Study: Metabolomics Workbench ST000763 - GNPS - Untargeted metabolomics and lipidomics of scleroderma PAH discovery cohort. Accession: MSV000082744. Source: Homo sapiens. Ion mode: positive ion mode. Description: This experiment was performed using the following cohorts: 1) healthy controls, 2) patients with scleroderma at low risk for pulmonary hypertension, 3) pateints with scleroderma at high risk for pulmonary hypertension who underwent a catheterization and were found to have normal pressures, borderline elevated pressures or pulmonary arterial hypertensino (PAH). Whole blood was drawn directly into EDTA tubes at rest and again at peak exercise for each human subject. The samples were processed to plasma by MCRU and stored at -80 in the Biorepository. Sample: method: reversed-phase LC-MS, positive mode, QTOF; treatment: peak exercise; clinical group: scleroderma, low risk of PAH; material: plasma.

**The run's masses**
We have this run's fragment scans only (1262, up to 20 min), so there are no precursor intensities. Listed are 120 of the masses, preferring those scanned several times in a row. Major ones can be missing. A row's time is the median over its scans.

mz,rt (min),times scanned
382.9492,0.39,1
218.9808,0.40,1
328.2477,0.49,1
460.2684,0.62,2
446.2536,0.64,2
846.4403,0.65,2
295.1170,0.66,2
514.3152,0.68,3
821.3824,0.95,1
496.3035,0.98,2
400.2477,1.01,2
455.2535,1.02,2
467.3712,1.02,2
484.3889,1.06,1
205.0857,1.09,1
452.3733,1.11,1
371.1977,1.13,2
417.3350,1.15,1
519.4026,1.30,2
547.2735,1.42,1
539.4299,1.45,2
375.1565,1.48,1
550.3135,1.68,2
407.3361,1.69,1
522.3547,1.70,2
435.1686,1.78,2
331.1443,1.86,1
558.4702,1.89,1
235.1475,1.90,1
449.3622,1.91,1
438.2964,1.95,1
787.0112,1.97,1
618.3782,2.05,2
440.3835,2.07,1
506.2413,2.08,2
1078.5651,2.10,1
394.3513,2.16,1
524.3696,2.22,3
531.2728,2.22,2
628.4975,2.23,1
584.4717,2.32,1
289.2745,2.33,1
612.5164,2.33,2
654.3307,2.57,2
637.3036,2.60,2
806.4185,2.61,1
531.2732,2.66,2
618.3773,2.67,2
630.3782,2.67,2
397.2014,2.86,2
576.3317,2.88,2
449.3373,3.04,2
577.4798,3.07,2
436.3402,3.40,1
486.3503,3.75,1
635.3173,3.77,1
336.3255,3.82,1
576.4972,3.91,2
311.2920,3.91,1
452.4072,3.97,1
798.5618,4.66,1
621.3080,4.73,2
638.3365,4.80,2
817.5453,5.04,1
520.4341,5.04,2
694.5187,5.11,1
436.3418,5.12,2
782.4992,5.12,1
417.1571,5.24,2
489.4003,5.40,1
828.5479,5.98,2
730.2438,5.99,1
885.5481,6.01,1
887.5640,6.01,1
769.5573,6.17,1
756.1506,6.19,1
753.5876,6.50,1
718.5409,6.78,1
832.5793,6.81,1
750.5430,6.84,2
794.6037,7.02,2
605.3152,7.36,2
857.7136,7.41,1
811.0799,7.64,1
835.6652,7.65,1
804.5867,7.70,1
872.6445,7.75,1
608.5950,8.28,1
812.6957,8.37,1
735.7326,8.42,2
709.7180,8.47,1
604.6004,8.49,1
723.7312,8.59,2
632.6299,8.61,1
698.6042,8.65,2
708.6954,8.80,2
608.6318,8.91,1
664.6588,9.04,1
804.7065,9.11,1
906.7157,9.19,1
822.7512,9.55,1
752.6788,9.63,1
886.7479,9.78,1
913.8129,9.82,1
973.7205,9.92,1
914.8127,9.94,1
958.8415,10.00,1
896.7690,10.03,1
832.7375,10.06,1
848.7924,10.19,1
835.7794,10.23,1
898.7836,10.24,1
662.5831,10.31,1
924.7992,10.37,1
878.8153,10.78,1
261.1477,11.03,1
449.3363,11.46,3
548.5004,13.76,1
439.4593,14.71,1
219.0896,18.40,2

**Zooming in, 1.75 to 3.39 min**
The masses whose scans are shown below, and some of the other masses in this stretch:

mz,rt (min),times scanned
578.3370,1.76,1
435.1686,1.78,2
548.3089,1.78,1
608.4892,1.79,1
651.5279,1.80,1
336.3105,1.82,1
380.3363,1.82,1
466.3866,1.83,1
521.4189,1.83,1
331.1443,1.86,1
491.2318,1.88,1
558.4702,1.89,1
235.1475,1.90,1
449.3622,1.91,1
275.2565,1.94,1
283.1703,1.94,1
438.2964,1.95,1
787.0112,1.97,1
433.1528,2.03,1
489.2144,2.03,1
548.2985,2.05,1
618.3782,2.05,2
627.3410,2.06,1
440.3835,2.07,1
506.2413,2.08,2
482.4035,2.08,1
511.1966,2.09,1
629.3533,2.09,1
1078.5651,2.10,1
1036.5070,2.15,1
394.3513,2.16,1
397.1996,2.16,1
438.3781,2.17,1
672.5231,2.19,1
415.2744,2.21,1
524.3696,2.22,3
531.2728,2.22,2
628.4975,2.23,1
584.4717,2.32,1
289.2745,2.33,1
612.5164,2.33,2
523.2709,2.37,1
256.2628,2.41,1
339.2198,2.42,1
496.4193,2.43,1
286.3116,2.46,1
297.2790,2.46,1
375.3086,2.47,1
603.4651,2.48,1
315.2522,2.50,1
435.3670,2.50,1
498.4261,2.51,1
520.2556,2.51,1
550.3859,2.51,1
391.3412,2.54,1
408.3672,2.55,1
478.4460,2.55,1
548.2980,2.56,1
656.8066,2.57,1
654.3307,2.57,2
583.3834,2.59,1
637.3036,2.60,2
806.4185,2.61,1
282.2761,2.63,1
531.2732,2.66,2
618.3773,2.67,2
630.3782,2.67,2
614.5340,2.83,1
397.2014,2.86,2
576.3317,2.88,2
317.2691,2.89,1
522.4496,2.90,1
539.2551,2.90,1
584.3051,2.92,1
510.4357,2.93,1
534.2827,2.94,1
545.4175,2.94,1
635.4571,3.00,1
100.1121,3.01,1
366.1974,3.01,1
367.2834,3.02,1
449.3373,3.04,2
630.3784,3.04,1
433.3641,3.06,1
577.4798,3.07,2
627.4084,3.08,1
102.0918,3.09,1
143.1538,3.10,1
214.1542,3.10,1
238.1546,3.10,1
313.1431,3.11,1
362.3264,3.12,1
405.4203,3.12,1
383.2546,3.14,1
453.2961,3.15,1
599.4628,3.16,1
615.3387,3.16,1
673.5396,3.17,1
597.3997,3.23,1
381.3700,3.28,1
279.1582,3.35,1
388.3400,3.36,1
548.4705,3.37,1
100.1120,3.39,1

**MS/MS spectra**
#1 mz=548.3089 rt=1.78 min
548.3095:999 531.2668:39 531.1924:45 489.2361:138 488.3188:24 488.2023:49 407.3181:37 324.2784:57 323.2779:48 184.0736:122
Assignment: Losses from the precursor: C3H9N to 489.2361.

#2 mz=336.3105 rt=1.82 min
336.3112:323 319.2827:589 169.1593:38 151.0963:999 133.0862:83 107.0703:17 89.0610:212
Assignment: Likely Triethylene Glycol Monododecyl Ether, CCCCCCCCCCCCOCCOCCOCCO or a close isomer (C18H38O4, [M+NH4]+). Likely class: Organooxygen compounds.
Assigned peaks:
m/z 151.0963 C6H15O4+
m/z 336.3112 C18H42NO4+ (precursor)

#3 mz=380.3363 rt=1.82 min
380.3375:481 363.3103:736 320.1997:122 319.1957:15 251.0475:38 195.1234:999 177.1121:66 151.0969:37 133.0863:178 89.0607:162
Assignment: Likely 3,6,9,12-Tetraoxatetracosan-1-ol, CCCCCCCCCCCCOCCOCCOCCOCCO or a close isomer (C20H42O5, [M+NH4]+). Likely class: Organooxygen compounds.
Assigned peaks:
m/z 195.1234 C8H19O5+
m/z 363.3103 C20H43O5+ (loss of NH3)
m/z 380.3375 C20H46NO5+ (precursor)

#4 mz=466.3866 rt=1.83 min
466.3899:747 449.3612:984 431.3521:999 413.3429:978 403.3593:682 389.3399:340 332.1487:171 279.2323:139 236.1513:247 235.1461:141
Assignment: Tentatively the lipid FA 28:4;O2 (C28H48O4, [M+NH4]+).
Assigned peaks:
m/z 279.2323 C18H31O2+
m/z 389.3399 C26H45O2+ (loss of C2H7NO2)
m/z 403.3593 C27H47O2+ (loss of CH5NO2)
m/z 413.3429 C28H45O2+ (loss of 2 H2O + NH3)
m/z 431.3521 C28H47O3+ (loss of H2O + NH3)
m/z 449.3612 C28H49O4+ (loss of NH3)
m/z 466.3899 C28H52NO4+ (precursor)

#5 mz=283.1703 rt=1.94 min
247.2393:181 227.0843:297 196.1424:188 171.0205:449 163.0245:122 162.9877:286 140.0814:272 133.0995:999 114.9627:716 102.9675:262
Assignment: Unknown.

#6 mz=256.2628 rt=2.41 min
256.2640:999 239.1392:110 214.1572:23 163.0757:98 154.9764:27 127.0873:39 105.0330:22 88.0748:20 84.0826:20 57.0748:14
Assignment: Tentative composition C16H34NO+.

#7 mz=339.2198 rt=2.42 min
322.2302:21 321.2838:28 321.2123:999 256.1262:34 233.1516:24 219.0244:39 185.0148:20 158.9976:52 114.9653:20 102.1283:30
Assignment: Formula candidates: C17H31N4OS+, score 0.29.

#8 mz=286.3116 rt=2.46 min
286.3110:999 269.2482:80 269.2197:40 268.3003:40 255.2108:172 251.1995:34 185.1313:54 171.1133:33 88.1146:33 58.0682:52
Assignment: Unknown.

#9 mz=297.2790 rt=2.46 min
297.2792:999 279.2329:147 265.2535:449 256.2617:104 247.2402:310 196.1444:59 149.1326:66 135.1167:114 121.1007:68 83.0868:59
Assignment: The ion is C19H37O2+. This scan alone may not settle the call.

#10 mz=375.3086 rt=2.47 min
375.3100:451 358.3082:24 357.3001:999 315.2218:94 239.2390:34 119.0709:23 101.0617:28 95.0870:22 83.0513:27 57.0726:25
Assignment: Losses from the precursor: H2O to 357.3001. Formula candidates: C21H43O5+, score 0.94. The first would be C21H42O5 as [M+H]+.

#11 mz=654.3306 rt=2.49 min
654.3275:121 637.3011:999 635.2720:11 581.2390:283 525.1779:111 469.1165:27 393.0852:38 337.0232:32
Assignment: Tentative composition C33H54NO8P2+. This scan alone may not settle the call.

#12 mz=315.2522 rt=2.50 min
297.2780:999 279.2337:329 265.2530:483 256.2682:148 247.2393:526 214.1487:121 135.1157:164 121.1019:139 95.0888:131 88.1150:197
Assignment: Tentative composition C18H35O4+. Another ion of the same compound would help confirm this.

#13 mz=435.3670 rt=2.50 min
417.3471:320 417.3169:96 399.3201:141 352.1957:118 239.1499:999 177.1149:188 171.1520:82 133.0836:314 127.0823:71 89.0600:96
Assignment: Ion C24H51O6+, likely [M+H]+ of C24H50O6; structure open.

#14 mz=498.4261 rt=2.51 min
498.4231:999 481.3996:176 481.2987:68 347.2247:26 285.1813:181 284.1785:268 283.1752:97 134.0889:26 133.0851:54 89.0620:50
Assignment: Tentative composition C26H58NO7+. What was isolated is the M+2 isotope of that ion.

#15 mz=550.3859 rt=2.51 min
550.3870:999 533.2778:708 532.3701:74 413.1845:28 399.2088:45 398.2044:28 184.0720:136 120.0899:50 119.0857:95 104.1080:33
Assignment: The ion is C28H57NO7P+.

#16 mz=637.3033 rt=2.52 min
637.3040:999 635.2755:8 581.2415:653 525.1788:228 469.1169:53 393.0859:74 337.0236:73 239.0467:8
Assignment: Tentative composition C33H51O8P2+. Another ion of the same compound would help confirm this.
Assigned peaks:
m/z 337.0236 C11H15O8P2+
m/z 393.0859 C15H23O8P2+
m/z 469.1169 C21H27O8P2+
m/z 525.1788 C25H35O8P2+
m/z 581.2415 C29H43O8P2+ (loss of C4H8)
m/z 637.3040 C33H51O8P2+ (precursor)

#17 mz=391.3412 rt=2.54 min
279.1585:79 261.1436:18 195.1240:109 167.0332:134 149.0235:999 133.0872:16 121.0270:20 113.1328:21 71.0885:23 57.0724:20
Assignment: The ion is C22H47O5+. This scan alone may not settle the call.

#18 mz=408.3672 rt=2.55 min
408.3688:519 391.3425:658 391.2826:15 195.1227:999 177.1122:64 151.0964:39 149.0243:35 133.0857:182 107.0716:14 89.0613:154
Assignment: Tentatively 2-[2-[2-(2-tetradecoxyethoxy)ethoxy]ethoxy]ethanol, CCCCCCCCCCCCCCOCCOCCOCCOCCO or a related isomer (C22H46O5, [M+NH4]+). Likely class: Organooxygen compounds.
Assigned peaks:
m/z 195.1227 C8H19O5+
m/z 391.3425 C22H47O5+ (loss of NH3)
m/z 408.3688 C22H50NO5+ (precursor)

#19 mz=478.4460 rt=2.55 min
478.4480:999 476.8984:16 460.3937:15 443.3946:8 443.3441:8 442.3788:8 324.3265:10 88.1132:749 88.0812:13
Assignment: Low-mass fragments fit 88.1132 C5H14N+.

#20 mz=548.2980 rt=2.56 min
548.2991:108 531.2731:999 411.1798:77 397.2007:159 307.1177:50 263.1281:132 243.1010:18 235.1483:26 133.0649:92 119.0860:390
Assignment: Ion C33H42NO6+, likely [M+NH4]+ of C33H38O6; structure open.
Assigned peaks:
m/z 119.0860 C9H11+
m/z 133.0649 C9H9O+
m/z 263.1281 C15H19O4+
m/z 307.1177 C16H19O6+
m/z 397.2007 C24H29O5+
m/z 411.1798 C24H27O6+
m/z 531.2731 C33H39O6+ (loss of NH3)
m/z 548.2991 C33H42NO6+ (precursor)

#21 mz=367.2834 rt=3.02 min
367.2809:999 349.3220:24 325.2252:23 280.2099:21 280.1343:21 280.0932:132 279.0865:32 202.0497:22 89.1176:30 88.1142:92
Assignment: Tentative composition C20H40NaO4+. Another ion of the same compound would help confirm this.

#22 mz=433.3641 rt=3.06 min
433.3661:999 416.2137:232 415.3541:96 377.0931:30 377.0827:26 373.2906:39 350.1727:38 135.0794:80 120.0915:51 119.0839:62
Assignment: Tentative composition C26H50NaO3+. Another ion of the same compound would help confirm this.

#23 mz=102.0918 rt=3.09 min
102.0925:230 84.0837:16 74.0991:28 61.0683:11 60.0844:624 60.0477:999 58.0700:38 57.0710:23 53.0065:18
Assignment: Tentative composition C5H12NO+.

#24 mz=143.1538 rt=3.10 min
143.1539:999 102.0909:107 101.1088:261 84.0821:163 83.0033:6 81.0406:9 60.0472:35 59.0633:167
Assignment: Tentative composition C8H19N2+. The call may need more than this one scan.

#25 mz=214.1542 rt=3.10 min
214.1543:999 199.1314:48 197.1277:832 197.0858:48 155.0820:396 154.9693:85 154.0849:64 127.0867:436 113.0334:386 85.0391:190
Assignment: Tentative composition C10H20N3O2+.
Assigned peaks:
m/z 85.0391 C3H5N2O+
m/z 127.0867 C6H11N2O+ (loss of C4H9NO)
m/z 155.0820 C7H11N2O2+ (loss of C3H9N)
m/z 197.1277 C10H17N2O2+ (loss of NH3)
m/z 214.1543 C10H20N3O2+ (precursor)

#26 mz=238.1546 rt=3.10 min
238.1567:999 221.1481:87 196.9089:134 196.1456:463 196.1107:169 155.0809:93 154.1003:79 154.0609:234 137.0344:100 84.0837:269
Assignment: Tentative composition C12H20N3O2+. This scan alone may not settle the call.

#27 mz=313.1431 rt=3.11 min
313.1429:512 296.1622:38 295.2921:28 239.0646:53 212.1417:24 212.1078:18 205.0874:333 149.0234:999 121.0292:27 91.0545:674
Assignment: Likely Benzyl butyl phthalate, CCCCOC(=O)c1ccccc1C(=O)OCc1ccccc1 or a close isomer (C19H20O4, [M+H]+). Likely class: Benzene and substituted derivatives.
Assigned peaks:
m/z 91.0545 C7H7+
m/z 149.0234 C8H5O3+
m/z 205.0874 C12H13O3+
m/z 313.1429 C19H21O4+ (precursor)
Chance of each structure for C19H20O4 [M+H]+:
Benzyl butyl phthalate, CCCCOC(=O)c1ccccc1C(=O)OCc1ccccc1 0.45
none of these 0.55

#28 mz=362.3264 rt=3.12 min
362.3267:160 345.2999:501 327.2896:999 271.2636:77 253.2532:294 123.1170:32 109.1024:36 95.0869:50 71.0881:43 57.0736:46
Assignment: Likely the lipid MG 17:0 (C20H40O4, [M+NH4]+).
Assigned peaks:
m/z 253.2532 C17H33O+
m/z 271.2636 C17H35O2+ (loss of C3H9NO2)
m/z 327.2896 C20H39O3+ (loss of H2O + NH3)
m/z 345.2999 C20H41O4+ (loss of NH3)
m/z 362.3267 C20H44NO4+ (precursor)

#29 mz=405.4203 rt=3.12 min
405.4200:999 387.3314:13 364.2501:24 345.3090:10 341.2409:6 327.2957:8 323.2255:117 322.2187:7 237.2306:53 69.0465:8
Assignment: Tentative composition C27H53N2+.

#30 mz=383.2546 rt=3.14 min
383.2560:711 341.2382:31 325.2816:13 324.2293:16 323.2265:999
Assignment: Appears at about the same time as scan 28, and together they fit one molecule, C20H40O4, as [M+NH4]+ there and [M+K]+ here. The ion is then C20H40KO4+.

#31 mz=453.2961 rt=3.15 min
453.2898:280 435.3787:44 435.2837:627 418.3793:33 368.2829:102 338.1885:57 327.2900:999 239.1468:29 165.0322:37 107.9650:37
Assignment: Tentative composition C22H46O7P+. This scan alone may not settle the call.
Assigned peaks:
m/z 327.2900 C20H39O3+

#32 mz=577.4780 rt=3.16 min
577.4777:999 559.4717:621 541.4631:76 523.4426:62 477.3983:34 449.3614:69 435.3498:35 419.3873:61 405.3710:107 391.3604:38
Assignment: Losses from the precursor: H2O to 559.4717. Formula candidates: C36H65O5+, score 0.20.

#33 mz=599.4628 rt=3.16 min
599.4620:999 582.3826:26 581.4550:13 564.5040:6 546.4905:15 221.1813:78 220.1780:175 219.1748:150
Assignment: Tentative composition C36H64NaO5+. Another ion of the same compound would help confirm this.

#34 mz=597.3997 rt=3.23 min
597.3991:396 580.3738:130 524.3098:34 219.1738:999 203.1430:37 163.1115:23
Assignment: Losses from the precursor: NH3 to 580.3738. Formula candidates: C34H53N4O5+, score 0.43.

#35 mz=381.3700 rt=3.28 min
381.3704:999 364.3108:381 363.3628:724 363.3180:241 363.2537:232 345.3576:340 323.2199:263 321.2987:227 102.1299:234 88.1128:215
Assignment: Tentative composition C25H49O2+. This scan alone may not settle the call.

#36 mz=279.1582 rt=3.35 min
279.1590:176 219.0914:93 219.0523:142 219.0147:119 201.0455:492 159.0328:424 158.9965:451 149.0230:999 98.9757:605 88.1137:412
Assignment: Probably not a sample metabolite as such: calcium adduct ion, CaC10H27N2O4+.

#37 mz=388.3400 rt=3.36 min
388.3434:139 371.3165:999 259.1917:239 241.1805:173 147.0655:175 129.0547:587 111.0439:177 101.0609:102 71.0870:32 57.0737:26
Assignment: Likely Di(2-ethylhexyl) adipate, CCCCC(CC)COC(=O)CCCCC(=O)OCC(CC)CCCC (C22H42O4, [M+NH4]+). Likely class: Fatty Acyls.
Assigned peaks:
m/z 101.0609 C5H9O2+
m/z 111.0439 C6H7O2+
m/z 129.0547 C6H9O3+
m/z 147.0655 C6H11O4+
m/z 259.1917 C14H27O4+ (*OC(=O)CCCCC(=O)OCC(CC)CCCC)
m/z 371.3165 C22H43O4+ (loss of NH3)
m/z 388.3434 C22H46NO4+ (precursor)
Chance of each structure for C22H42O4 [M+NH4]+:
Di(2-ethylhexyl) adipate, CCCCC(CC)COC(=O)CCCCC(=O)OCC(CC)CCCC 0.85
Dioctyl adipate, CCCCCCCCOC(=O)CCCCC(=O)OCCCCCCCC 0.07
none of these 0.08

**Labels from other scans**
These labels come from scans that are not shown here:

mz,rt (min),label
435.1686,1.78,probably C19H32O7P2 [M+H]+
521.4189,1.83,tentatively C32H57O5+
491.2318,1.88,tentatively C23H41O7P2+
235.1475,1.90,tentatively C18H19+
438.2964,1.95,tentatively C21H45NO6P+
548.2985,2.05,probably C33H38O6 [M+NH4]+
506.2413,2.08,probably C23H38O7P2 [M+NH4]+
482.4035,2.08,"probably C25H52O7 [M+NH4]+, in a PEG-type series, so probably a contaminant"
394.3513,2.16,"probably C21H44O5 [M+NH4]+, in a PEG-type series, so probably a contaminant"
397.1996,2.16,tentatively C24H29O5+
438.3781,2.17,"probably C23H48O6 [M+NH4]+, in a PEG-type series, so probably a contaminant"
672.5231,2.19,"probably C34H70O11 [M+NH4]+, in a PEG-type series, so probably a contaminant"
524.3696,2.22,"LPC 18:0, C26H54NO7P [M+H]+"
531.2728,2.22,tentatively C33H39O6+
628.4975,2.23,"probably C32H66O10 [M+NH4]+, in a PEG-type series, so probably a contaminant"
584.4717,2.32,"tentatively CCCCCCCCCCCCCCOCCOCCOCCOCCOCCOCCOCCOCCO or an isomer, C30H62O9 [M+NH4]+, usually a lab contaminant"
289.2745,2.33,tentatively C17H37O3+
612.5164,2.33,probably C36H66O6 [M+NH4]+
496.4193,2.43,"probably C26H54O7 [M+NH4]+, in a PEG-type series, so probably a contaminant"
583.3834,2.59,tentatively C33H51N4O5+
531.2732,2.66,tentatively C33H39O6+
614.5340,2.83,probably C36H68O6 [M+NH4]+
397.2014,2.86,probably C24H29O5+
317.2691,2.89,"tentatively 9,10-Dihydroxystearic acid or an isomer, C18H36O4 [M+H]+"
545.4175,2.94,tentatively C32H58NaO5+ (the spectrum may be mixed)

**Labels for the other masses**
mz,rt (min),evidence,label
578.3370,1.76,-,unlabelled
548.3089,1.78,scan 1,unlabelled
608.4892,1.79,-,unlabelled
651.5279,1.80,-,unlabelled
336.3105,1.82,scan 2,"likely Triethylene Glycol Monododecyl Ether or an isomer, C18H38O4 [M+NH4]+, usually a lab contaminant"
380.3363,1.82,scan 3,"likely 3,6,9,12-Tetraoxatetracosan-1-ol or an isomer, C20H42O5 [M+NH4]+, usually a lab contaminant"
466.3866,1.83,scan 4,"tentatively FA 28:4;O2, C28H48O4 [M+NH4]+"
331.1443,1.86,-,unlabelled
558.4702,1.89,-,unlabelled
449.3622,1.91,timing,probably [M+H]+ of the molecule that gives 466.3866 (tentatively FA 28:4;O2)
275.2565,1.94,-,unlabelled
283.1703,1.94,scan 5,unlabelled
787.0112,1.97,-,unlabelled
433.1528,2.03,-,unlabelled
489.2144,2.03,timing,probably [M+H]+ of the molecule that gives 506.2413 (C23H38O7P2)
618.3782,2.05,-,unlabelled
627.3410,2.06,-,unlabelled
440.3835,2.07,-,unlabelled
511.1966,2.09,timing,probably [M+Na]+ of the molecule that gives 506.2413 (C23H38O7P2)
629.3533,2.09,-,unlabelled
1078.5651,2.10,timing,probably [2M+NH4]+ of the molecule that gives 548.2985 (C33H38O6)
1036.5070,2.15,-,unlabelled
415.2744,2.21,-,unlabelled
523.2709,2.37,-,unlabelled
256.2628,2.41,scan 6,tentatively C16H34NO+
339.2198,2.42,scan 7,unlabelled
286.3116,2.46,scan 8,unlabelled
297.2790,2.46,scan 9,probably C19H37O2+
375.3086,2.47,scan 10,unlabelled
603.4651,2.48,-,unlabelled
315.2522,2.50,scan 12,tentatively C18H35O4+
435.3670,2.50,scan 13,probably C24H50O6 [M+H]+
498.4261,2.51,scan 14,perhaps an isotope peak of C26H58NO7+
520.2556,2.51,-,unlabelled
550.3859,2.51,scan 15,probably C28H57NO7P+
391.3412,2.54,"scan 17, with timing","probably [M+H]+ of the molecule that gives 408.3672 (C22H46O5), usually a lab contaminant"
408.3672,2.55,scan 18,"tentatively 2-[2-[2-(2-tetradecoxyethoxy)ethoxy]ethoxy]ethanol or an isomer, C22H46O5 [M+NH4]+, usually a lab contaminant"
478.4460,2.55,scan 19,unlabelled
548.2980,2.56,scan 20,probably C33H38O6 [M+NH4]+
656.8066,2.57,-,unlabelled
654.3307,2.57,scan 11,tentatively C33H54NO8P2+
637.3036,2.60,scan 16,tentatively C33H51O8P2+
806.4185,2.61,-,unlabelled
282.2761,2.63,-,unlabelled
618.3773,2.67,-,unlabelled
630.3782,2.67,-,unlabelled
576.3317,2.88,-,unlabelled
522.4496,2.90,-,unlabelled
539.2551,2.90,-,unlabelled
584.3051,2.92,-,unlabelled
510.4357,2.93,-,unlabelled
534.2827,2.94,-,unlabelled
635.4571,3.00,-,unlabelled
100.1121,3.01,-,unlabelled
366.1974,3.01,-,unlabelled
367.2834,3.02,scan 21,tentatively C20H40NaO4+
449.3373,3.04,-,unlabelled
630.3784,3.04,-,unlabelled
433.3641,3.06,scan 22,tentatively C26H50NaO3+
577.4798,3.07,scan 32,unlabelled
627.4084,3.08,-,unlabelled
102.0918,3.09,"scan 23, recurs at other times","tentatively C5H12NO+ (perhaps background, or a peak's tail)"
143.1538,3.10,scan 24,tentatively C8H19N2+
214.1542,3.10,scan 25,tentatively C10H20N3O2+
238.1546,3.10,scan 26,tentatively C12H20N3O2+
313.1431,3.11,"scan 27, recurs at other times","likely Benzyl butyl phthalate or an isomer, C19H20O4 [M+H]+, usually a lab contaminant (perhaps background, or a peak's tail)"
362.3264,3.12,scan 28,"likely MG 17:0, C20H40O4 [M+NH4]+"
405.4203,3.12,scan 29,tentatively C27H53N2+
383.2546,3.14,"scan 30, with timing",probably [M+K]+ of the molecule that gives 362.3264 (likely MG 17:0)
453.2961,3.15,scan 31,tentatively C22H46O7P+
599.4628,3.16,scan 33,tentatively C36H64NaO5+
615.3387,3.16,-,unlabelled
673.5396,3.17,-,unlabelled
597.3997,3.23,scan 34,unlabelled
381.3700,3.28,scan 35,tentatively C25H49O2+
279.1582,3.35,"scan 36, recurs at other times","probably a calcium adduct ion (perhaps background, or a peak's tail)"
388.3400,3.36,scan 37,"likely Di(2-ethylhexyl) adipate, C22H42O4 [M+NH4]+, usually a lab contaminant"
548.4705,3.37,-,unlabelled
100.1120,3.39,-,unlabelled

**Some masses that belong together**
- At 1.83 min, 2 masses probably come from one molecule, tentatively FA 28:4;O2 (C28H48O4): 466.3866 [M+NH4]+ and 449.3622 [M+H]+.
- At 2.05 min, 2 masses probably come from one molecule, C33H38O6: 548.2985 [M+NH4]+ and 1078.5651 [2M+NH4]+.
- At 2.08 min, 3 masses probably come from one molecule, C23H38O7P2: 506.2413 [M+NH4]+, 489.2144 [M+H]+ and 511.1966 [M+Na]+.
- At 2.55 min, 2 masses probably come from one molecule, tentatively 2-[2-[2-(2-tetradecoxyethoxy)ethoxy]ethoxy]ethanol or an isomer (C22H46O5), usually a lab contaminant: 408.3672 [M+NH4]+ and 391.3412 [M+H]+.
- At 3.12 min, 2 masses probably come from one molecule, likely MG 17:0 (C20H40O4): 362.3264 [M+NH4]+ and 383.2546 [M+K]+.